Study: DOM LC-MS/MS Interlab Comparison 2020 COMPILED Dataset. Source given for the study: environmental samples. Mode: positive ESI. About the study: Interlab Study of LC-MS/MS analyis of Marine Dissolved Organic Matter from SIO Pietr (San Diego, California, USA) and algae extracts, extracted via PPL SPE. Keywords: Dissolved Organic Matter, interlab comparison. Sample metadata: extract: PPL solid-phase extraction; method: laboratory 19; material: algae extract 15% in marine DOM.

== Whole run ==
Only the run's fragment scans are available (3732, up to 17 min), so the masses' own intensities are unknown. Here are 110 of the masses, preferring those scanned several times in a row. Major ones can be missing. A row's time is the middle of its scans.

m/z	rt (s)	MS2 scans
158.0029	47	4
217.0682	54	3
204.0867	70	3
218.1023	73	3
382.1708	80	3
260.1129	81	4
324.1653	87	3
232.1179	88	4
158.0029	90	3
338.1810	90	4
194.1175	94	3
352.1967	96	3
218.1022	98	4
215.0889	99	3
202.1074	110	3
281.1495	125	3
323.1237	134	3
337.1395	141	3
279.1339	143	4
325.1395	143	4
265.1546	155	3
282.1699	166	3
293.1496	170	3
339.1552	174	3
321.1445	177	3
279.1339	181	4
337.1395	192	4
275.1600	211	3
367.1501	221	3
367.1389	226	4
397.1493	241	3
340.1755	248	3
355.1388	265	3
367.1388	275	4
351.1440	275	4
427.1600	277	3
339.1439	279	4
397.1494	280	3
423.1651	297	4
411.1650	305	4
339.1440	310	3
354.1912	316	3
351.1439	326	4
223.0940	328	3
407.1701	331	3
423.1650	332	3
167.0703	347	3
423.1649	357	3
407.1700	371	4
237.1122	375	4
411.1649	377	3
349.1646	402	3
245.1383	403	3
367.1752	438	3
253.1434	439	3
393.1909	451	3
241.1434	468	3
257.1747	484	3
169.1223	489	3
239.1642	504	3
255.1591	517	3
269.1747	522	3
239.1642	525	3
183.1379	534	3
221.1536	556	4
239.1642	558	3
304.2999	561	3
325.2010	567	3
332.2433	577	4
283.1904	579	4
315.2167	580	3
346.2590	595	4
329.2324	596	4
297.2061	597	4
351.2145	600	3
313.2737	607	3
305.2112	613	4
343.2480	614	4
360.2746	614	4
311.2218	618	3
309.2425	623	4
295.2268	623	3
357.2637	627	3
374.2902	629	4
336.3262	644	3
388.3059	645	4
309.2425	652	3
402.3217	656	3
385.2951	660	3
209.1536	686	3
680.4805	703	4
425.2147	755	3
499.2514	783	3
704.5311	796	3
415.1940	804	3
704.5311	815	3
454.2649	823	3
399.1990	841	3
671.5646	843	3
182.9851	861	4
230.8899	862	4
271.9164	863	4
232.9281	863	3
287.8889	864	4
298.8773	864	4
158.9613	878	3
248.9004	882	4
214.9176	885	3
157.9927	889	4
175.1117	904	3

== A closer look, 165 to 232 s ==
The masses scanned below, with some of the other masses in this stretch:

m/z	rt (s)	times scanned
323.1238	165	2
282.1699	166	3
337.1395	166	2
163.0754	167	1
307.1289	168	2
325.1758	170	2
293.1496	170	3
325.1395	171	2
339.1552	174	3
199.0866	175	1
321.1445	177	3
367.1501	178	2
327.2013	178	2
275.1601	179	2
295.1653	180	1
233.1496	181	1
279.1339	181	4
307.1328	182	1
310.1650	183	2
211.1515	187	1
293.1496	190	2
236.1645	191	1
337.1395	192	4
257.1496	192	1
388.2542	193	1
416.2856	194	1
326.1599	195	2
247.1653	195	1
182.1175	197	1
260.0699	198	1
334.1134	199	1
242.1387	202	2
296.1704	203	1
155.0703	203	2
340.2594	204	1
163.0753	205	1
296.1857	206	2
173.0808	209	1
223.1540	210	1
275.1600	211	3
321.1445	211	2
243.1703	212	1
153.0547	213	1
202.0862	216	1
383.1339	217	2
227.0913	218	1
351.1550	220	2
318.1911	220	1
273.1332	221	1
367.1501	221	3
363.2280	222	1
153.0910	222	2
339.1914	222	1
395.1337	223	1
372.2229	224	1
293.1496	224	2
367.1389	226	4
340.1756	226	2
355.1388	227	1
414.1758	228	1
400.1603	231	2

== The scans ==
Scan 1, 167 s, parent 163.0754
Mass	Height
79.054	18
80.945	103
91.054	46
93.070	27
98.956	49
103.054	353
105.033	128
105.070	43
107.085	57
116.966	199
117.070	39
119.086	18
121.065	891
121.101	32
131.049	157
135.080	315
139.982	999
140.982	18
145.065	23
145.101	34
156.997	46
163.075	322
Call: Precursor loses CO to 135.080, CH4O to 131.049, C2H2O to 121.065, C2H4O2 to 103.054. Assigned ions: 135.080 C9H11O+, 121.065 C8H9O+, 103.054 C8H7+. The ion is C10H11O2+.
Possible structures for C10H12O3 [M+H-H2O]+ (probability):
- COC(=O)C(O)Cc1ccccc1 0.18
- not listed 0.82

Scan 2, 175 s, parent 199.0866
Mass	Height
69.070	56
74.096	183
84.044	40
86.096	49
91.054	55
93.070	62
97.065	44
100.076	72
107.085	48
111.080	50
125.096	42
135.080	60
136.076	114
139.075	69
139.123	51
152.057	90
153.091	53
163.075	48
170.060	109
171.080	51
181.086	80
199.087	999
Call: Tentative composition C12H11N2O+. This scan alone may not settle the call.

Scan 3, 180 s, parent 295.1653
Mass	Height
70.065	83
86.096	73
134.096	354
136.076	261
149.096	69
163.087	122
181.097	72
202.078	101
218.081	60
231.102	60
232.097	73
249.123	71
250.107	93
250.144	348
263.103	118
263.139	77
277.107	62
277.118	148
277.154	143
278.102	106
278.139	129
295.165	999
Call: Peaks explained: 277.154 C15H21N2O3+, 250.144 C14H20NO3+, 136.076 C8H10NO+, 134.096 C9H12N+. C15H23N2O4+; most likely C15H22N2O4 as [M+H]+. No structure assigned. Class: Carboxylic acids and derivatives.

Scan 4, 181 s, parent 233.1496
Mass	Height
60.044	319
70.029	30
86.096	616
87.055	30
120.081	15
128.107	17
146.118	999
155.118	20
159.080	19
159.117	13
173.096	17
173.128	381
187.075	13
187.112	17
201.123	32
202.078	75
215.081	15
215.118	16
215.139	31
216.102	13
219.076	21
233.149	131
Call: Fragment formulas: 146.118 C7H16NO2+, 86.096 C5H12N+. The ion is C10H21N2O4+. Class: Carboxylic acids and derivatives.

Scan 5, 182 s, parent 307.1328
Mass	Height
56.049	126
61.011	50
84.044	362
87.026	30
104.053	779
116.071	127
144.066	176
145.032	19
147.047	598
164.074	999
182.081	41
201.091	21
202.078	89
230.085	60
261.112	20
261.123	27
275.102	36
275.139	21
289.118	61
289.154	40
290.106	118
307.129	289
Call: Fragments: 164.074 C6H14NO2S+, 147.047 C6H11O2S+, 104.053 C4H10NS+. C12H23N2O5S+; most likely C12H22N2O5S as [M+H]+. No structure assigned. Class: Carboxylic acids and derivatives.
Possible structures for C12H22N2O5S [M+H]+ (probability):
- COC(=O)C(N)CCC(=O)NC(CCSC)C(=O)OC (in silico) 0.21
- not listed 0.79

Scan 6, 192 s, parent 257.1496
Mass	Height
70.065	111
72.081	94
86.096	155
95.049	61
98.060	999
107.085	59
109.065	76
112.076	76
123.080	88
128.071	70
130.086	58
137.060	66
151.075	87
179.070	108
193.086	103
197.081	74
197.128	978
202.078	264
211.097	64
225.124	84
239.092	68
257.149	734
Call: The ion is C12H21N2O4+. Another ion of the same compound would help confirm this.

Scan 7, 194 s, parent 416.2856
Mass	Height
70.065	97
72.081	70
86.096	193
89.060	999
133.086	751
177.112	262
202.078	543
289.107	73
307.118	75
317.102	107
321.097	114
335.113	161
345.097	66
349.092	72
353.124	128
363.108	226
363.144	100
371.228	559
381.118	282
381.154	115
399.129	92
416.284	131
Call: Assigned product ions: 133.086 C6H13O3+, 89.060 C4H9O2+. C18H42NO9+; most likely C18H38O9 as [M+NH4]+. No structure assigned. Class: Organooxygen compounds.

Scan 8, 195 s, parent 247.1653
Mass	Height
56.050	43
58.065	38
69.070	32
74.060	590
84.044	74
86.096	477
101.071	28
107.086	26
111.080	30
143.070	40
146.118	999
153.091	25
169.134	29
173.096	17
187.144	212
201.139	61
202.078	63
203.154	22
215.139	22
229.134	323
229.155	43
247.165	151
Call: Fragment formulas: 187.144 C9H19N2O2+, 146.118 C7H16NO2+, 86.096 C5H12N+, 74.060 C3H8NO+. C11H23N2O4+; most likely C11H22N2O4 as [M+H]+. No structure assigned. Class: Carboxylic acids and derivatives.
Possible structures for C11H22N2O4 [M+H]+ (probability):
- COC(=O)C(CC(C)C)NC(=O)C(N)C(C)O (in silico) 0.10
- CCC(C)C(NC(=O)C(N)C(C)O)C(=O)OC (in silico) 0.03
- not listed 0.87

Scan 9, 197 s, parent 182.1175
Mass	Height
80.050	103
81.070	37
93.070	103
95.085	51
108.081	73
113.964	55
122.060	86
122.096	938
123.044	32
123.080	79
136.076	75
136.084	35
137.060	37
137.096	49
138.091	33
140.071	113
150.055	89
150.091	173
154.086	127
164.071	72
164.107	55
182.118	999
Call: Fragment formulas: 154.086 C8H12NO2+, 150.091 C9H12NO+, 140.071 C7H10NO2+, 122.096 C8H12N+. The ion is C10H16NO2+. May be an in-source fragment.

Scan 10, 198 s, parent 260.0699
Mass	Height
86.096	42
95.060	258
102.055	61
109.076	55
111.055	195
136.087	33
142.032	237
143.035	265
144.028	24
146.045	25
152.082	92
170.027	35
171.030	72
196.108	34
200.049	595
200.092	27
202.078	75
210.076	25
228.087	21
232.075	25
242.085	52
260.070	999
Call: Precursor loses C2H4O2 to 200.049. Fragment formulas: 200.049 C7H10N3O2S+, 95.060 C5H7N2+. C9H14N3O4S+; most likely C9H13N3O4S as [M+H]+. No structure assigned.

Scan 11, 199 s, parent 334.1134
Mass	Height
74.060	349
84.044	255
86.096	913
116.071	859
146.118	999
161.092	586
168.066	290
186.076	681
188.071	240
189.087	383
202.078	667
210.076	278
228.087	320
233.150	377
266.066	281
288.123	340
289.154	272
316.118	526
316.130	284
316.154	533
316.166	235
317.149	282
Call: Tentative composition C13H20NO9+. This scan alone may not settle the call.

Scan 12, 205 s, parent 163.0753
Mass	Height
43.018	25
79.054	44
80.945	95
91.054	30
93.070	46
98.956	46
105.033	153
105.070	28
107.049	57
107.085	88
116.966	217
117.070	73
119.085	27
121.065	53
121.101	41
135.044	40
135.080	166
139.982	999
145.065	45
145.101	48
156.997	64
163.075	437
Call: Precursor loses CO to 135.080. The ion is C10H11O2+. This scan alone may not settle the call. Some main peaks are unassigned, so the spectrum may be mixed.

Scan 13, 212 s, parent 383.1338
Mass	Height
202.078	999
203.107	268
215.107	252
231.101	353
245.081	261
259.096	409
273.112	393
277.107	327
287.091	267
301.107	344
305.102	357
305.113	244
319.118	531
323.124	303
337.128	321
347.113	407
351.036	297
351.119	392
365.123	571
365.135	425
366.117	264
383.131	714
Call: Assigned ions: 365.123 C18H21O8+, 347.113 C18H19O7+, 319.118 C17H19O6+, 305.102 C16H17O6+, 273.112 C16H17O4+, 259.096 C15H15O4+. C18H23O9+; most likely C18H22O9 as [M+H]+. No structure assigned.

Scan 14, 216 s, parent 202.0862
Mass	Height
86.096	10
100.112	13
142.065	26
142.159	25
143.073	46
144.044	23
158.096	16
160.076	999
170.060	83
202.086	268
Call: Peaks explained: 170.060 C11H8NO+, 160.076 C10H10NO+. The ion is C12H12NO2+. Class: Indoles and derivatives.

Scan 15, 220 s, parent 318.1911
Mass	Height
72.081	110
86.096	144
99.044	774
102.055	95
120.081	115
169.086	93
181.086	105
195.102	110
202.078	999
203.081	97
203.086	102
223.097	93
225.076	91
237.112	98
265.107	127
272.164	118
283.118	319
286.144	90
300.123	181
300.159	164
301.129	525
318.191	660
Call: Tentative composition C15H28NO6+. This spectrum alone may not be enough to confirm it.

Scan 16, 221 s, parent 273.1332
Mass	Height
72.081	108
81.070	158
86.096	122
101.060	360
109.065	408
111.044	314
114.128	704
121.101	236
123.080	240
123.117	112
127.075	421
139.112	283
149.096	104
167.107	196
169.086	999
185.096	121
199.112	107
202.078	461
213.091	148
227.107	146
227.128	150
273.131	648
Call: Precursor loses CH2O2 to 227.128, C6H10O4 to 127.075. Small ions: 169.086 C9H13O3+, 127.075 C7H11O2+, 114.128 C7H16N+, 109.065 C7H9O+, 101.060 C5H9O2+. Formula: undetermined. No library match.

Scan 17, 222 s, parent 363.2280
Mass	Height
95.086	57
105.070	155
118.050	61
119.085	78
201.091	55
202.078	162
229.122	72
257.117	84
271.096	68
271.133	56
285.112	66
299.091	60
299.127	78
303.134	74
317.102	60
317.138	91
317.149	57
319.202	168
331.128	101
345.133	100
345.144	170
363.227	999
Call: Tentative composition C20H31N2O4+. This scan alone may not settle the call.

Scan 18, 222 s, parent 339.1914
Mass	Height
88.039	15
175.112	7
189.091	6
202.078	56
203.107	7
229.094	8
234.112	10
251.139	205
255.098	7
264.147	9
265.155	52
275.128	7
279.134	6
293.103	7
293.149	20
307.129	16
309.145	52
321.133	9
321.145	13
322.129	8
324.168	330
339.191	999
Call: Assigned product ions: 309.145 C15H21N2O5+, 293.149 C15H21N2O4+, 265.155 C14H21N2O3+, 251.139 C13H19N2O3+. Tentative composition C17H27N2O5+.

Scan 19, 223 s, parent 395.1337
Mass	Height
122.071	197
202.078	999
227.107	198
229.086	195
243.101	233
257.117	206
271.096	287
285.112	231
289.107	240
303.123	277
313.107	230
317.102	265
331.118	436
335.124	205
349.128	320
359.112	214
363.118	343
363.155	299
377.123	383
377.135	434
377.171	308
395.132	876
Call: Precursor loses H2O to 377.123, 2 H2O to 359.112, CH2O2 to 349.128, CH2O2 + H2O to 331.118. Small ions: 122.071 C6H8N3+. Formula: undetermined. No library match.

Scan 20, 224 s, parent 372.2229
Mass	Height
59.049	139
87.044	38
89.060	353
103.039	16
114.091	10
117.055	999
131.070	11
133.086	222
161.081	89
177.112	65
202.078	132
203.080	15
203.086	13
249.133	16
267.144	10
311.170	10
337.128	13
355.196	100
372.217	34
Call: Precursor loses NH3 to 355.196. Assigned product ions: 133.086 C6H13O3+, 117.055 C5H9O3+, 89.060 C4H9O2+. [M+NH4]+ of C15H30O9, probably COC(=O)COCCOCCOCCOCCOCCOCCO. Class: Carboxylic acids and derivatives.
Possible structures for C15H30O9 [M+NH4]+ (probability):
- COC(=O)COCCOCCOCCOCCOCCOCCO 0.73
- O=C(O)CCOCCOCCOCCOCCOCCOCCO 0.05
- not listed 0.22

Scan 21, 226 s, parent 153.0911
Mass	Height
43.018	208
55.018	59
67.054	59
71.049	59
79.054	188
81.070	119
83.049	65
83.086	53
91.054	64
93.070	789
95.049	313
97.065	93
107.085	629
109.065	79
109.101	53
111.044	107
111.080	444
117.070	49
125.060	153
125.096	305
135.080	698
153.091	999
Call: Assigned product ions: 135.080 C9H11O+, 107.085 C8H11+, 93.070 C7H9+. The ion is C9H13O2+. May be an in-source fragment.

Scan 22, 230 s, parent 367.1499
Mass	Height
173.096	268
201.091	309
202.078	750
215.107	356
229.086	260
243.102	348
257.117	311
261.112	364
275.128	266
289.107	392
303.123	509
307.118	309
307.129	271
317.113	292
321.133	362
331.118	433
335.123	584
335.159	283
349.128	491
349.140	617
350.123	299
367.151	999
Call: Precursor loses NH3 to 350.123, H2O to 349.140, CH4O to 335.123, C2H4O2 to 307.129. C17H23N2O7+; most likely C17H22N2O7 as [M+H]+. No structure assigned. This scan alone may not settle the call.

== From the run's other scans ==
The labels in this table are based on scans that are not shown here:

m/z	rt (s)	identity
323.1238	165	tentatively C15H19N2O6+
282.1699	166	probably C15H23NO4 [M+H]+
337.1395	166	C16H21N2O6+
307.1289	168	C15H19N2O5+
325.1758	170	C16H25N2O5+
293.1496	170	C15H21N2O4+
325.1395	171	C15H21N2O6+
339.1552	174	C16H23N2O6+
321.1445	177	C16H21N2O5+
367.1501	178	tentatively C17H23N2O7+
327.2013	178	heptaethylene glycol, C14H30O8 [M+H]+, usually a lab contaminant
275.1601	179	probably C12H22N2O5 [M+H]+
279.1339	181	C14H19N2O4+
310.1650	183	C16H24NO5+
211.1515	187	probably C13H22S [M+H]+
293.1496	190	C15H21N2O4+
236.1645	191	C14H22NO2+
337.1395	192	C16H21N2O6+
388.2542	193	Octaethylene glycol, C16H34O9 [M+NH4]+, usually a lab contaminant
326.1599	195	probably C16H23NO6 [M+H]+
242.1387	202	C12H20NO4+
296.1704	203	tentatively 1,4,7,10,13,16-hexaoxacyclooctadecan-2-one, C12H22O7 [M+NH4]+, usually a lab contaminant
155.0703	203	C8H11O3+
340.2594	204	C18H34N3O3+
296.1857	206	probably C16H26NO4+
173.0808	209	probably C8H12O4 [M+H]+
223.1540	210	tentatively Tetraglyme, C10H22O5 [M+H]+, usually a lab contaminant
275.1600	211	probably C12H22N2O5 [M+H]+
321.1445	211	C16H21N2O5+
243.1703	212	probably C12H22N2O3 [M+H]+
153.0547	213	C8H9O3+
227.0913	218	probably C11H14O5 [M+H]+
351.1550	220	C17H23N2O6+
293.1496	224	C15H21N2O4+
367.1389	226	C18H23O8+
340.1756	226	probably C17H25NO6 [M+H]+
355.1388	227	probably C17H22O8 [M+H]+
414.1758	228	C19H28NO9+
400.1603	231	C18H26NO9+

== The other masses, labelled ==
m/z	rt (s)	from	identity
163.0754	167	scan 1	C10H11O2+
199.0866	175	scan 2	tentatively C12H11N2O+
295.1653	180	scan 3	probably C15H22N2O4 [M+H]+
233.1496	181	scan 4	C10H21N2O4+
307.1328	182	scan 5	probably C12H22N2O5S [M+H]+
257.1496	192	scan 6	probably C12H21N2O4+
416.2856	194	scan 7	probably C18H38O9 [M+NH4]+, in a PEG-type series, so probably a contaminant
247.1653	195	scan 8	probably C11H22N2O4 [M+H]+
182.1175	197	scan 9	C10H16NO2+
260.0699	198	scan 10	probably C9H13N3O4S [M+H]+
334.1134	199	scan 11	tentatively C13H20NO9+
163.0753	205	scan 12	probably C10H11O2+ (the spectrum may be mixed)
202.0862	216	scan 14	C12H12NO2+
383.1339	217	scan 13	probably C18H22O9 [M+H]+
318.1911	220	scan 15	tentatively C15H28NO6+
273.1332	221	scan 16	unassigned
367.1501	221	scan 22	probably C17H22N2O7 [M+H]+
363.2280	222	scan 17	tentatively C20H31N2O4+
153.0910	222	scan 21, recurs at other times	C9H13O2+ (perhaps background, or a peak's tail)
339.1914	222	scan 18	tentatively C17H27N2O5+
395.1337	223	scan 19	unassigned
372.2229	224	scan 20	likely COC(=O)COCCOCCOCCOCCOCCOCCO, C15H30O9 [M+NH4]+, usually a lab contaminant